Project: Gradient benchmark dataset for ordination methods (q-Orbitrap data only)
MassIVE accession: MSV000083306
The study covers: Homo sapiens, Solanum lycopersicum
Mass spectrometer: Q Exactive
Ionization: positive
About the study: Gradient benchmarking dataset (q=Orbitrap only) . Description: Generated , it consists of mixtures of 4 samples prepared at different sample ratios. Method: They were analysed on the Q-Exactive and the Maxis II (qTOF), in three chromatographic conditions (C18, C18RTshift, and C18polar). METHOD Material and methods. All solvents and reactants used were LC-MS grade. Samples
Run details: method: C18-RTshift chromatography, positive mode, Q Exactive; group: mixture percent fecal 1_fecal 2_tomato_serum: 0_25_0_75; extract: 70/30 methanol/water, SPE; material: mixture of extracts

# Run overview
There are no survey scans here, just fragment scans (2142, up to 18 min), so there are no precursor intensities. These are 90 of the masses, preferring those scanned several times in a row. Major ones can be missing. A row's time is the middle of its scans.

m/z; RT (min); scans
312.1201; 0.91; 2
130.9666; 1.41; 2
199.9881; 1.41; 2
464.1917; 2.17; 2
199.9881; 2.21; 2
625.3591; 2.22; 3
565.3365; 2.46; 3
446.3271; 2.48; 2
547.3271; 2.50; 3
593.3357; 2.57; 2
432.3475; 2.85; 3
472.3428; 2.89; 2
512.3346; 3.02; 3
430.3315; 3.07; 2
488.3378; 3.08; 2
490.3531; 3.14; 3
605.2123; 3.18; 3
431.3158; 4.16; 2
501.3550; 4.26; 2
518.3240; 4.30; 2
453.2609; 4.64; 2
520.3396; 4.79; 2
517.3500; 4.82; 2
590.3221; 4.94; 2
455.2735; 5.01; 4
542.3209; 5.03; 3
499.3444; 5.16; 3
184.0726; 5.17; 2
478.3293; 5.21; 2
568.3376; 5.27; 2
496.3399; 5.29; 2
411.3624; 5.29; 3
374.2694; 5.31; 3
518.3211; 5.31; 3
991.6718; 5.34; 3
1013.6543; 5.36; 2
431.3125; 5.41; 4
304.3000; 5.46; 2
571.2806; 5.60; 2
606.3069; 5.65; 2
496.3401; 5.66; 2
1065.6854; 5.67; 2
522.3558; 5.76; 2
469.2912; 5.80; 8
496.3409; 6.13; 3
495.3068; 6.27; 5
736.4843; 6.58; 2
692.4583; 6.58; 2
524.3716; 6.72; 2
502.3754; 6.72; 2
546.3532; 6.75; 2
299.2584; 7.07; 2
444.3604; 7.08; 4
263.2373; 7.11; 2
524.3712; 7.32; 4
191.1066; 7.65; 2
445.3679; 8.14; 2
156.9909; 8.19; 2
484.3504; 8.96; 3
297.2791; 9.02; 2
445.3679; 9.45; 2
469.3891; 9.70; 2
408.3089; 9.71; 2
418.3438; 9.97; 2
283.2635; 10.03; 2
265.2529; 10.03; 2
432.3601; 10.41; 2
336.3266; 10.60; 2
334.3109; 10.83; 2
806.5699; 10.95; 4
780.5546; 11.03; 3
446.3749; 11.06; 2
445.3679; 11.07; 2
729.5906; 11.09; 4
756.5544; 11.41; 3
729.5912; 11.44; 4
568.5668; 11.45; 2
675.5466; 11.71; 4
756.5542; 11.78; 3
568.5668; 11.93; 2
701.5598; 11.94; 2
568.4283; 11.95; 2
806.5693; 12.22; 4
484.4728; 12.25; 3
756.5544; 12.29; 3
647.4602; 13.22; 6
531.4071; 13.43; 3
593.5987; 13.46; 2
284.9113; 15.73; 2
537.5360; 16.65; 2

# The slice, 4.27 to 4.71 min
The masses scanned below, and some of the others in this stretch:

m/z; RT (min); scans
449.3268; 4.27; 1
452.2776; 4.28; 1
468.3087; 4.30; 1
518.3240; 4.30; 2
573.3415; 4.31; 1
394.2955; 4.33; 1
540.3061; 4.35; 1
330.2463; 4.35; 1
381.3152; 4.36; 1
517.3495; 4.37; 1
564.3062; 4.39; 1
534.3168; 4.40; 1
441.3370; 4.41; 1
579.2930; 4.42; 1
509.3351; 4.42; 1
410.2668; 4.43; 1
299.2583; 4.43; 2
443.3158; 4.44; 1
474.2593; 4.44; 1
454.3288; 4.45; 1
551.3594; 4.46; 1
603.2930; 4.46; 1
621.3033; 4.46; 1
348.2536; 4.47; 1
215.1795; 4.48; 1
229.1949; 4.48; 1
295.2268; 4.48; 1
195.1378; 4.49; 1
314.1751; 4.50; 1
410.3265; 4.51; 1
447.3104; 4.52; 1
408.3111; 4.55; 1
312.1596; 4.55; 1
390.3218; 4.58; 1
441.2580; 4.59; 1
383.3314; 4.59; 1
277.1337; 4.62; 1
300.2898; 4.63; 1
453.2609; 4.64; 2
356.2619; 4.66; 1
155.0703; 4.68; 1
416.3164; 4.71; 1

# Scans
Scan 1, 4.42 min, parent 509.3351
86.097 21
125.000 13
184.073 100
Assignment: The ion is C24H50N2O7P+.
Structure candidates for C24H49N2O7P [M+H]+, most likely first:
  CCCCCCCCCCCCCCCC(=O)NC(COP(=O)([O-])OCC[N+](C)(C)C)C(=O)O, p=0.14
  not listed, p=0.86
Assigned peaks:
  m/z 86.097 C5H12N+
  m/z 125.000 C2H6O4P+
  m/z 184.073 C5H15NO4P+

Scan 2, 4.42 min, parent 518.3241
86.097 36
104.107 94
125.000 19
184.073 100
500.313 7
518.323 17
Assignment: Lipid: LPC 18:3 (C26H48NO7P, [M+H]+). The chain is known only by its carbons and double bonds.
Assigned peaks:
  m/z 86.097 C5H12N+
  m/z 104.107 C5H14NO+
  m/z 125.000 C2H6O4P+
  m/z 184.073 C5H15NO4P+
  m/z 500.313 C26H47NO6P+ loss of H2O
  m/z 518.323 precursor

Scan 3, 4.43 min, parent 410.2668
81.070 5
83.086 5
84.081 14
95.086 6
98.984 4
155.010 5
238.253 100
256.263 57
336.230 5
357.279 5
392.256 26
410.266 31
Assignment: Lipid LPE O-14:1 (C19H40NO6P, [M+H]+); chains and positions are not fixed.
Assigned peaks:
  m/z 81.070 C6H9+
  m/z 83.086 C6H11+
  m/z 84.081 C5H10N+
  m/z 95.086 C7H11+
  m/z 98.984 H4O4P+
  m/z 155.010 C3H8O5P+
  m/z 238.253 C16H32N+
  m/z 256.263 C16H34NO+
  m/z 336.230 C16H35NO4P+ loss of C3H6O2
  m/z 392.256 C19H39NO5P+ loss of H2O
  m/z 410.266 precursor

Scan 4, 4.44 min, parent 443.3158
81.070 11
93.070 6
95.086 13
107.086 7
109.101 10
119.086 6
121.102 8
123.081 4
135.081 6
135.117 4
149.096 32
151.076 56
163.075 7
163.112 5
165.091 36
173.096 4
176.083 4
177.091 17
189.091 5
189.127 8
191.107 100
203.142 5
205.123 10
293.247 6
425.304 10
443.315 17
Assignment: The ion is C28H43O4+. Likely class: Prenol lipids.
Assigned peaks:
  m/z 81.070 C6H9+
  m/z 93.070 C7H9+
  m/z 95.086 C7H11+
  m/z 107.086 C8H11+
  m/z 109.101 C8H13+
  m/z 119.086 C9H11+
  m/z 121.102 C9H13+
  m/z 123.081 C8H11O+
  m/z 135.081 C9H11O+
  m/z 135.117 C10H15+
  m/z 149.096 C10H13O+
  m/z 151.076 C9H11O2+
  m/z 163.075 C10H11O2+
  m/z 163.112 C11H15O+
  m/z 165.091 C10H13O2+
  m/z 173.096 C12H13O+
  m/z 177.091 C11H13O2+
  m/z 189.091 C12H13O2+
  m/z 189.127 C13H17O+
  m/z 191.107 C12H15O2+
  m/z 203.142 C14H19O+
  m/z 205.123 C13H17O2+
  m/z 293.247 C19H33O2+
  m/z 425.304 C28H41O3+ loss of H2O
  m/z 443.315 precursor

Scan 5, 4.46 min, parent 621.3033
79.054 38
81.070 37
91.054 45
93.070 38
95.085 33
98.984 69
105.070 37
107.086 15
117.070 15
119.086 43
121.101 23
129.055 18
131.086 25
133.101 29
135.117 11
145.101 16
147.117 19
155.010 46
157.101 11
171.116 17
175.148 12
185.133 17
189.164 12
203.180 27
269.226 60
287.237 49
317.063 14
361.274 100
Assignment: Lipid LPI 20:4 (C29H49O12P, [M+H]+); chains and positions are not fixed.
Assigned peaks:
  m/z 79.054 C6H7+
  m/z 81.070 C6H9+
  m/z 91.054 C7H7+
  m/z 93.070 C7H9+
  m/z 95.085 C7H11+
  m/z 98.984 H4O4P+
  m/z 105.070 C8H9+
  m/z 107.086 C8H11+
  m/z 117.070 C9H9+
  m/z 119.086 C9H11+
  m/z 121.101 C9H13+
  m/z 129.055 C6H9O3+
  m/z 131.086 C10H11+
  m/z 133.101 C10H13+
  m/z 135.117 C10H15+
  m/z 145.101 C11H13+
  m/z 147.117 C11H15+
  m/z 155.010 C3H8O5P+
  m/z 157.101 C12H13+
  m/z 171.116 C13H15+
  m/z 175.148 C13H19+
  m/z 185.133 C14H17+
  m/z 189.164 C14H21+
  m/z 203.180 C15H23+
  m/z 269.226 C20H29+
  m/z 287.237 C20H31O+
  m/z 317.063 C9H18O10P+
  m/z 361.274 C23H37O3+

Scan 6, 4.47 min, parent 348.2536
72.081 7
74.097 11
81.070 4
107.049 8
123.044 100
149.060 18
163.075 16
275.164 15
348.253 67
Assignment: The ion is C21H34NO3+. Likely class: Phenols.
Assigned peaks:
  m/z 72.081 C4H10N+
  m/z 74.097 C4H12N+
  m/z 81.070 C6H9+
  m/z 107.049 C7H7O+
  m/z 123.044 C7H7O2+
  m/z 149.060 C9H9O2+
  m/z 163.075 C10H11O2+
  m/z 275.164 C17H23O3+ loss of C4H11N
  m/z 348.253 precursor

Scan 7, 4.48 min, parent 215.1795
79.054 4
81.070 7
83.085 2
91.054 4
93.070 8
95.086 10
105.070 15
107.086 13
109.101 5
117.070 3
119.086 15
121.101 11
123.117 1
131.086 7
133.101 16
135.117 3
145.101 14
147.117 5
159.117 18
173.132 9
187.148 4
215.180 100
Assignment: The ion is C16H23+.
Assigned peaks:
  m/z 79.054 C6H7+
  m/z 81.070 C6H9+
  m/z 83.085 C6H11+
  m/z 91.054 C7H7+
  m/z 93.070 C7H9+
  m/z 95.086 C7H11+
  m/z 105.070 C8H9+
  m/z 107.086 C8H11+
  m/z 109.101 C8H13+
  m/z 117.070 C9H9+ loss of C7H14
  m/z 119.086 C9H11+ loss of C7H12
  m/z 121.101 C9H13+ loss of C7H10
  m/z 123.117 C9H15+ loss of C7H8
  m/z 131.086 C10H11+ loss of C6H12
  m/z 133.101 C10H13+ loss of C6H10
  m/z 135.117 C10H15+ loss of C6H8
  m/z 145.101 C11H13+ loss of C5H10
  m/z 147.117 C11H15+ loss of C5H8
  m/z 159.117 C12H15+ loss of C4H8
  m/z 173.132 C13H17+ loss of C3H6
  m/z 187.148 C14H19+ loss of C2H4
  m/z 215.180 precursor

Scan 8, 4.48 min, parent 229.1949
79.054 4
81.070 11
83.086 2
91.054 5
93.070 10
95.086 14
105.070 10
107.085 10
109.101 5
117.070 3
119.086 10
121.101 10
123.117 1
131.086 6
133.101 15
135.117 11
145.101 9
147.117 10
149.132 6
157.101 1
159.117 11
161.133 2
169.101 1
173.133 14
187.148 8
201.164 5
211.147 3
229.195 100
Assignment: The ion is C17H25+.
Assigned peaks:
  m/z 79.054 C6H7+
  m/z 81.070 C6H9+
  m/z 83.086 C6H11+
  m/z 91.054 C7H7+
  m/z 93.070 C7H9+
  m/z 95.086 C7H11+
  m/z 105.070 C8H9+
  m/z 107.085 C8H11+
  m/z 109.101 C8H13+
  m/z 117.070 C9H9+
  m/z 119.086 C9H11+
  m/z 121.101 C9H13+
  m/z 123.117 C9H15+
  m/z 131.086 C10H11+ loss of C7H14
  m/z 133.101 C10H13+ loss of C7H12
  m/z 135.117 C10H15+ loss of C7H10
  m/z 145.101 C11H13+ loss of C6H12
  m/z 147.117 C11H15+ loss of C6H10
  m/z 149.132 C11H17+ loss of C6H8
  m/z 157.101 C12H13+ loss of C5H12
  m/z 159.117 C12H15+ loss of C5H10
  m/z 161.133 C12H17+ loss of C5H8
  m/z 173.133 C13H17+ loss of C4H8
  m/z 187.148 C14H19+ loss of C3H6
  m/z 201.164 C15H21+ loss of C2H4
  m/z 229.195 precursor

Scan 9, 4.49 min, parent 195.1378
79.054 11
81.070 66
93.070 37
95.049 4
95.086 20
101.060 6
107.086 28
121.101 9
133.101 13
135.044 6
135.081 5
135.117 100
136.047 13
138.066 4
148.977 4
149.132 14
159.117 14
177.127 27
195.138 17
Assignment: The ion is C12H19O2+.
Assigned peaks:
  m/z 79.054 C6H7+
  m/z 81.070 C6H9+
  m/z 93.070 C7H9+
  m/z 95.049 C6H7O+
  m/z 95.086 C7H11+
  m/z 101.060 C5H9O2+ loss of C7H10
  m/z 107.086 C8H11+ loss of C4H8O2
  m/z 121.101 C9H13+ loss of C3H6O2
  m/z 133.101 C10H13+ loss of C2H6O2
  m/z 135.081 C9H11O+ loss of C3H8O
  m/z 135.117 C10H15+ loss of C2H4O2
  m/z 149.132 C11H17+ loss of CH2O2
  m/z 159.117 C12H15+ loss of 2 H2O
  m/z 177.127 C12H17O+ loss of H2O
  m/z 195.138 precursor

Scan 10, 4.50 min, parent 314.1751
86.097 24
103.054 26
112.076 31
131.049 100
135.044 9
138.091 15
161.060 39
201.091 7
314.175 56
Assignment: The ion is C19H24NO3+. Likely class: Benzodioxoles.
Assigned peaks:
  m/z 86.097 C5H12N+
  m/z 103.054 C8H7+
  m/z 112.076 C6H10NO+
  m/z 131.049 C9H7O+
  m/z 135.044 C8H7O2+
  m/z 138.091 C8H12NO+
  m/z 161.060 C10H9O2+
  m/z 201.091 C13H13O2+
  m/z 314.175 precursor

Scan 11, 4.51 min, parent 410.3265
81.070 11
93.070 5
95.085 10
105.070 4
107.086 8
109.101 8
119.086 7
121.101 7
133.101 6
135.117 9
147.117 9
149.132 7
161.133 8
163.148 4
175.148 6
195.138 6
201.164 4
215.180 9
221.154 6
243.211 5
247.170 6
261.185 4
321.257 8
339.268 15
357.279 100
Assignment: [M+NH4]+ of C24H40O4. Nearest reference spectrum ChenoDeoxyCholic acid, CC(CCC(=O)O)C1CCC2C3C(O)CC4CC(O)CCC4(C)C3CCC12C; the fit is partial, so an isomer is as likely. Could also be Deoxycholic acid (CC(CCC(=O)O)C1CCC2C3CCC4CC(O)CCC4(C)C3CC(O)C12C). (Steroids and steroid derivatives).
Assigned peaks:
  m/z 81.070 C6H9+
  m/z 93.070 C7H9+
  m/z 95.085 C7H11+
  m/z 105.070 C8H9+
  m/z 107.086 C8H11+
  m/z 109.101 C8H13+
  m/z 119.086 C9H11+
  m/z 121.101 C9H13+
  m/z 133.101 C10H13+
  m/z 135.117 C10H15+
  m/z 147.117 C11H15+
  m/z 149.132 C11H17+
  m/z 161.133 C12H17+
  m/z 163.148 C12H19+
  m/z 175.148 C13H19+
  m/z 195.138 C12H19O2+
  m/z 201.164 C15H21+
  m/z 215.180 C16H23+
  m/z 221.154 C14H21O2+
  m/z 321.257 C24H33+
  m/z 339.268 C24H35O+
  m/z 357.279 C24H37O2+ loss of 2 H2O + NH3

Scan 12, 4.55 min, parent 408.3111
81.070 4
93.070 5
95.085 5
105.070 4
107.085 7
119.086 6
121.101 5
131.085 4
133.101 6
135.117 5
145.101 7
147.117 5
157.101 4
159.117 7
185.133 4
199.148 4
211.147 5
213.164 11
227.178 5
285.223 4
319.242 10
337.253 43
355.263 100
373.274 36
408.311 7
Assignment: The ion is C24H42NO4+. Likely class: Steroids and steroid derivatives.
Assigned peaks:
  m/z 81.070 C6H9+
  m/z 93.070 C7H9+
  m/z 95.085 C7H11+
  m/z 105.070 C8H9+
  m/z 107.085 C8H11+
  m/z 119.086 C9H11+
  m/z 121.101 C9H13+
  m/z 131.085 C10H11+
  m/z 133.101 C10H13+
  m/z 135.117 C10H15+
  m/z 145.101 C11H13+
  m/z 147.117 C11H15+
  m/z 157.101 C12H13+
  m/z 159.117 C12H15+
  m/z 185.133 C14H17+
  m/z 199.148 C15H19+
  m/z 211.147 C16H19+
  m/z 213.164 C16H21+
  m/z 319.242 C24H31+
  m/z 337.253 C24H33O+
  m/z 355.263 C24H35O2+ loss of 2 H2O + NH3
  m/z 373.274 C24H37O3+ loss of H2O + NH3
  m/z 408.311 precursor

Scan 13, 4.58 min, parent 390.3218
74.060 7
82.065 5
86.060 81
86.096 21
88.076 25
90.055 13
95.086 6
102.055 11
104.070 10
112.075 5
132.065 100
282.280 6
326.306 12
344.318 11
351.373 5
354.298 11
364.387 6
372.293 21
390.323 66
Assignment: C21H44NO5+; most likely C21H43NO5 as [M+H]+. No structure assigned.
Structure candidates for C21H43NO5 [M+H]+, most likely first:
  CCCCCCCCCCCCCCC(O)C(O)C(CO)NC(C)C(=O)O (in silico), p=0.18
  not listed, p=0.82
Assigned peaks:
  m/z 74.060 C3H8NO+
  m/z 82.065 C5H8N+
  m/z 86.060 C4H8NO+
  m/z 86.096 C5H12N+
  m/z 88.076 C4H10NO+
  m/z 90.055 C3H8NO2+
  m/z 95.086 C7H11+
  m/z 102.055 C4H8NO2+
  m/z 104.070 C4H10NO2+
  m/z 112.075 C6H10NO+
  m/z 132.065 C5H10NO3+
  m/z 282.280 C18H36NO+
  m/z 326.306 C20H40NO2+ loss of CH2O2 + H2O
  m/z 390.323 precursor

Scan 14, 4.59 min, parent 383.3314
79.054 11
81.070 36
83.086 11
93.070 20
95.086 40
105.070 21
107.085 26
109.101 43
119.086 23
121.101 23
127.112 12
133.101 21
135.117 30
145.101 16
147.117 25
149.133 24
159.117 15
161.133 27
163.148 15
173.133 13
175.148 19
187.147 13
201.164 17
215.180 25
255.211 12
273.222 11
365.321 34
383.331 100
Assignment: The ion is C27H43O+. Likely class: Steroids and steroid derivatives.
Assigned peaks:
  m/z 79.054 C6H7+
  m/z 81.070 C6H9+
  m/z 83.086 C6H11+
  m/z 93.070 C7H9+
  m/z 95.086 C7H11+
  m/z 105.070 C8H9+
  m/z 107.085 C8H11+
  m/z 109.101 C8H13+
  m/z 119.086 C9H11+
  m/z 121.101 C9H13+
  m/z 127.112 C8H15O+
  m/z 133.101 C10H13+
  m/z 135.117 C10H15+
  m/z 145.101 C11H13+
  m/z 147.117 C11H15+
  m/z 149.133 C11H17+
  m/z 159.117 C12H15+
  m/z 161.133 C12H17+
  m/z 163.148 C12H19+
  m/z 173.133 C13H17+
  m/z 175.148 C13H19+
  m/z 187.147 C14H19+
  m/z 201.164 C15H21+
  m/z 215.180 C16H23+
  m/z 255.211 C19H27+
  m/z 273.222 C19H29O+
  m/z 365.321 C27H41+ loss of H2O
  m/z 383.331 precursor

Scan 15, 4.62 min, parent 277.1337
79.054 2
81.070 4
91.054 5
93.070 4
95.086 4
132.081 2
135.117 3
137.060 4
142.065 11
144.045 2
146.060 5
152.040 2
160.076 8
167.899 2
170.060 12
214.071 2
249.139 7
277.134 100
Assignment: The ion is C18H17N2O+.
Assigned peaks:
  m/z 79.054 C6H7+
  m/z 81.070 C6H9+
  m/z 91.054 C7H7+
  m/z 93.070 C7H9+
  m/z 95.086 C7H11+
  m/z 132.081 C9H10N+
  m/z 142.065 C10H8N+
  m/z 144.045 C9H6NO+
  m/z 146.060 C9H8NO+
  m/z 160.076 C10H10NO+
  m/z 170.060 C11H8NO+
  m/z 249.139 C17H17N2+ loss of CO
  m/z 277.134 precursor

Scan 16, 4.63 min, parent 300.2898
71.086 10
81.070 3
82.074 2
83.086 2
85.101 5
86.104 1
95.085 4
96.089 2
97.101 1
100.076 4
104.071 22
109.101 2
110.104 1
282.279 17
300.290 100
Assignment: C18H38NO2+; most likely C18H37NO2 as [M+H]+. No structure assigned.
Assigned peaks:
  m/z 71.086 C5H11+
  m/z 81.070 C6H9+
  m/z 83.086 C6H11+
  m/z 85.101 C6H13+
  m/z 95.085 C7H11+
  m/z 97.101 C7H13+
  m/z 100.076 C5H10NO+
  m/z 104.071 C4H10NO2+
  m/z 109.101 C8H13+
  m/z 282.279 C18H36NO+ loss of H2O
  m/z 300.290 precursor

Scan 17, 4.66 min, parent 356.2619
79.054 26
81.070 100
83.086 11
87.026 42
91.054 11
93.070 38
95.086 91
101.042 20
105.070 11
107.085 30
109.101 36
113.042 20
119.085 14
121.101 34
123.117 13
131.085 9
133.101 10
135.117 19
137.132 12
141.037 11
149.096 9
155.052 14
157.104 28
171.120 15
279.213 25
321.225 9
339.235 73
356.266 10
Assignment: Formula only (level 4): ion C20H38NO2S+; adduct uncertain.
Assigned peaks:
  m/z 79.054 C6H7+
  m/z 81.070 C6H9+
  m/z 83.086 C6H11+
  m/z 87.026 C4H7S+
  m/z 91.054 C7H7+
  m/z 93.070 C7H9+
  m/z 95.086 C7H11+
  m/z 101.042 C5H9S+
  m/z 105.070 C8H9+
  m/z 107.085 C8H11+
  m/z 109.101 C8H13+
  m/z 113.042 C6H9S+
  m/z 119.085 C9H11+
  m/z 121.101 C9H13+
  m/z 123.117 C9H15+
  m/z 131.085 C10H11+
  m/z 133.101 C10H13+
  m/z 135.117 C10H15+
  m/z 137.132 C10H17+
  m/z 141.037 C7H9OS+
  m/z 149.096 C10H13O+
  m/z 155.052 C8H11OS+
  m/z 157.104 C9H17S+
  m/z 171.120 C10H19S+
  m/z 279.213 C18H31S+ loss of C2H7NO2
  m/z 321.225 C20H33OS+ loss of H2O + NH3
  m/z 339.235 C20H35O2S+ loss of NH3
  m/z 356.266 precursor

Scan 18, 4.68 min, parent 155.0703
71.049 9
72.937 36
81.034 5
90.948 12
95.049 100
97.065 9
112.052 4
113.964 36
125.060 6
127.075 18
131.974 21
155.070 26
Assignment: The ion is C8H11O3+.
Assigned peaks:
  m/z 71.049 C4H7O+ loss of C4H4O2
  m/z 81.034 C5H5O+ loss of C3H6O2
  m/z 95.049 C6H7O+ loss of C2H4O2
  m/z 97.065 C6H9O+ loss of C2H2O2
  m/z 125.060 C7H9O2+ loss of CH2O
  m/z 127.075 C7H11O2+ loss of CO
  m/z 155.070 precursor

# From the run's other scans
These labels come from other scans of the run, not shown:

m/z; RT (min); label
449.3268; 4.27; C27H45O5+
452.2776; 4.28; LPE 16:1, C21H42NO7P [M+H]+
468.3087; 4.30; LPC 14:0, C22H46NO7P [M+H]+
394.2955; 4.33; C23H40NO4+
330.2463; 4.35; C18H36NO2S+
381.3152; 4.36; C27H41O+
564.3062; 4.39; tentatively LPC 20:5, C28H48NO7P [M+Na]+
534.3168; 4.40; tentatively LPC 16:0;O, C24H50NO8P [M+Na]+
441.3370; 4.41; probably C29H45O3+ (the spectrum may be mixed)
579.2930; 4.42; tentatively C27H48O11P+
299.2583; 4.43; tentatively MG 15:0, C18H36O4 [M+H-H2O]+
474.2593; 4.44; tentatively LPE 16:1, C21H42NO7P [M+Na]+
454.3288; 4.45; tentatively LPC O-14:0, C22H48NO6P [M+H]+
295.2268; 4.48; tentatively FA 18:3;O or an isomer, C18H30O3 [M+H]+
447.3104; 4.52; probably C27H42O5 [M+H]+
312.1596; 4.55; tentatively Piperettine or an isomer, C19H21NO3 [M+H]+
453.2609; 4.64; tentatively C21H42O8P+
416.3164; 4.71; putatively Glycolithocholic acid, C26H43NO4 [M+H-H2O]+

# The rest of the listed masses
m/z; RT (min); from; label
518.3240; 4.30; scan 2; LPC 18:3, C26H48NO7P [M+H]+
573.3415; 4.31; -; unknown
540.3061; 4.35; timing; probably [M+Na]+ of the molecule that gives 518.3240 (LPC 18:3)
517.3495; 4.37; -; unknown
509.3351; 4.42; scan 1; C24H50N2O7P+
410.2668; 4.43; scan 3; LPE O-14:1, C19H40NO6P [M+H]+
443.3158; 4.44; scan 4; C28H43O4+
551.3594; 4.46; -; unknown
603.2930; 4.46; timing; probably [M+H-H2O]+ of the molecule that gives 621.3033 (LPI 20:4)
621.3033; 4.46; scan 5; LPI 20:4, C29H49O12P [M+H]+
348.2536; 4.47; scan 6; C21H34NO3+
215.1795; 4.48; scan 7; C16H23+
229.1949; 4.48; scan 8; C17H25+
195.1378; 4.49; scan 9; C12H19O2+
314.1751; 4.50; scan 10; C19H24NO3+
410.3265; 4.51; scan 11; tentatively ChenoDeoxyCholic acid or an isomer, C24H40O4 [M+NH4]+
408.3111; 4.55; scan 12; C24H42NO4+
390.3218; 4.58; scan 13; probably C21H43NO5 [M+H]+
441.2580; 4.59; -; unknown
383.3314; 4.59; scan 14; C27H43O+
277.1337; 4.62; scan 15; C18H17N2O+
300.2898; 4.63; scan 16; probably C18H37NO2 [M+H]+
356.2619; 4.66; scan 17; C20H38NO2S+
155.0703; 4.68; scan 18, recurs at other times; C8H11O3+ (perhaps background, or a peak's tail)

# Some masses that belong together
- At 4.30 min, 2 masses probably come from one molecule, LPC 18:3 (C26H48NO7P): 518.3240 [M+H]+ and 540.3061 [M+Na]+.
- At 4.46 min, 2 masses probably come from one molecule, LPI 20:4 (C29H49O12P): 621.3033 [M+H]+ and 603.2930 [M+H-H2O]+.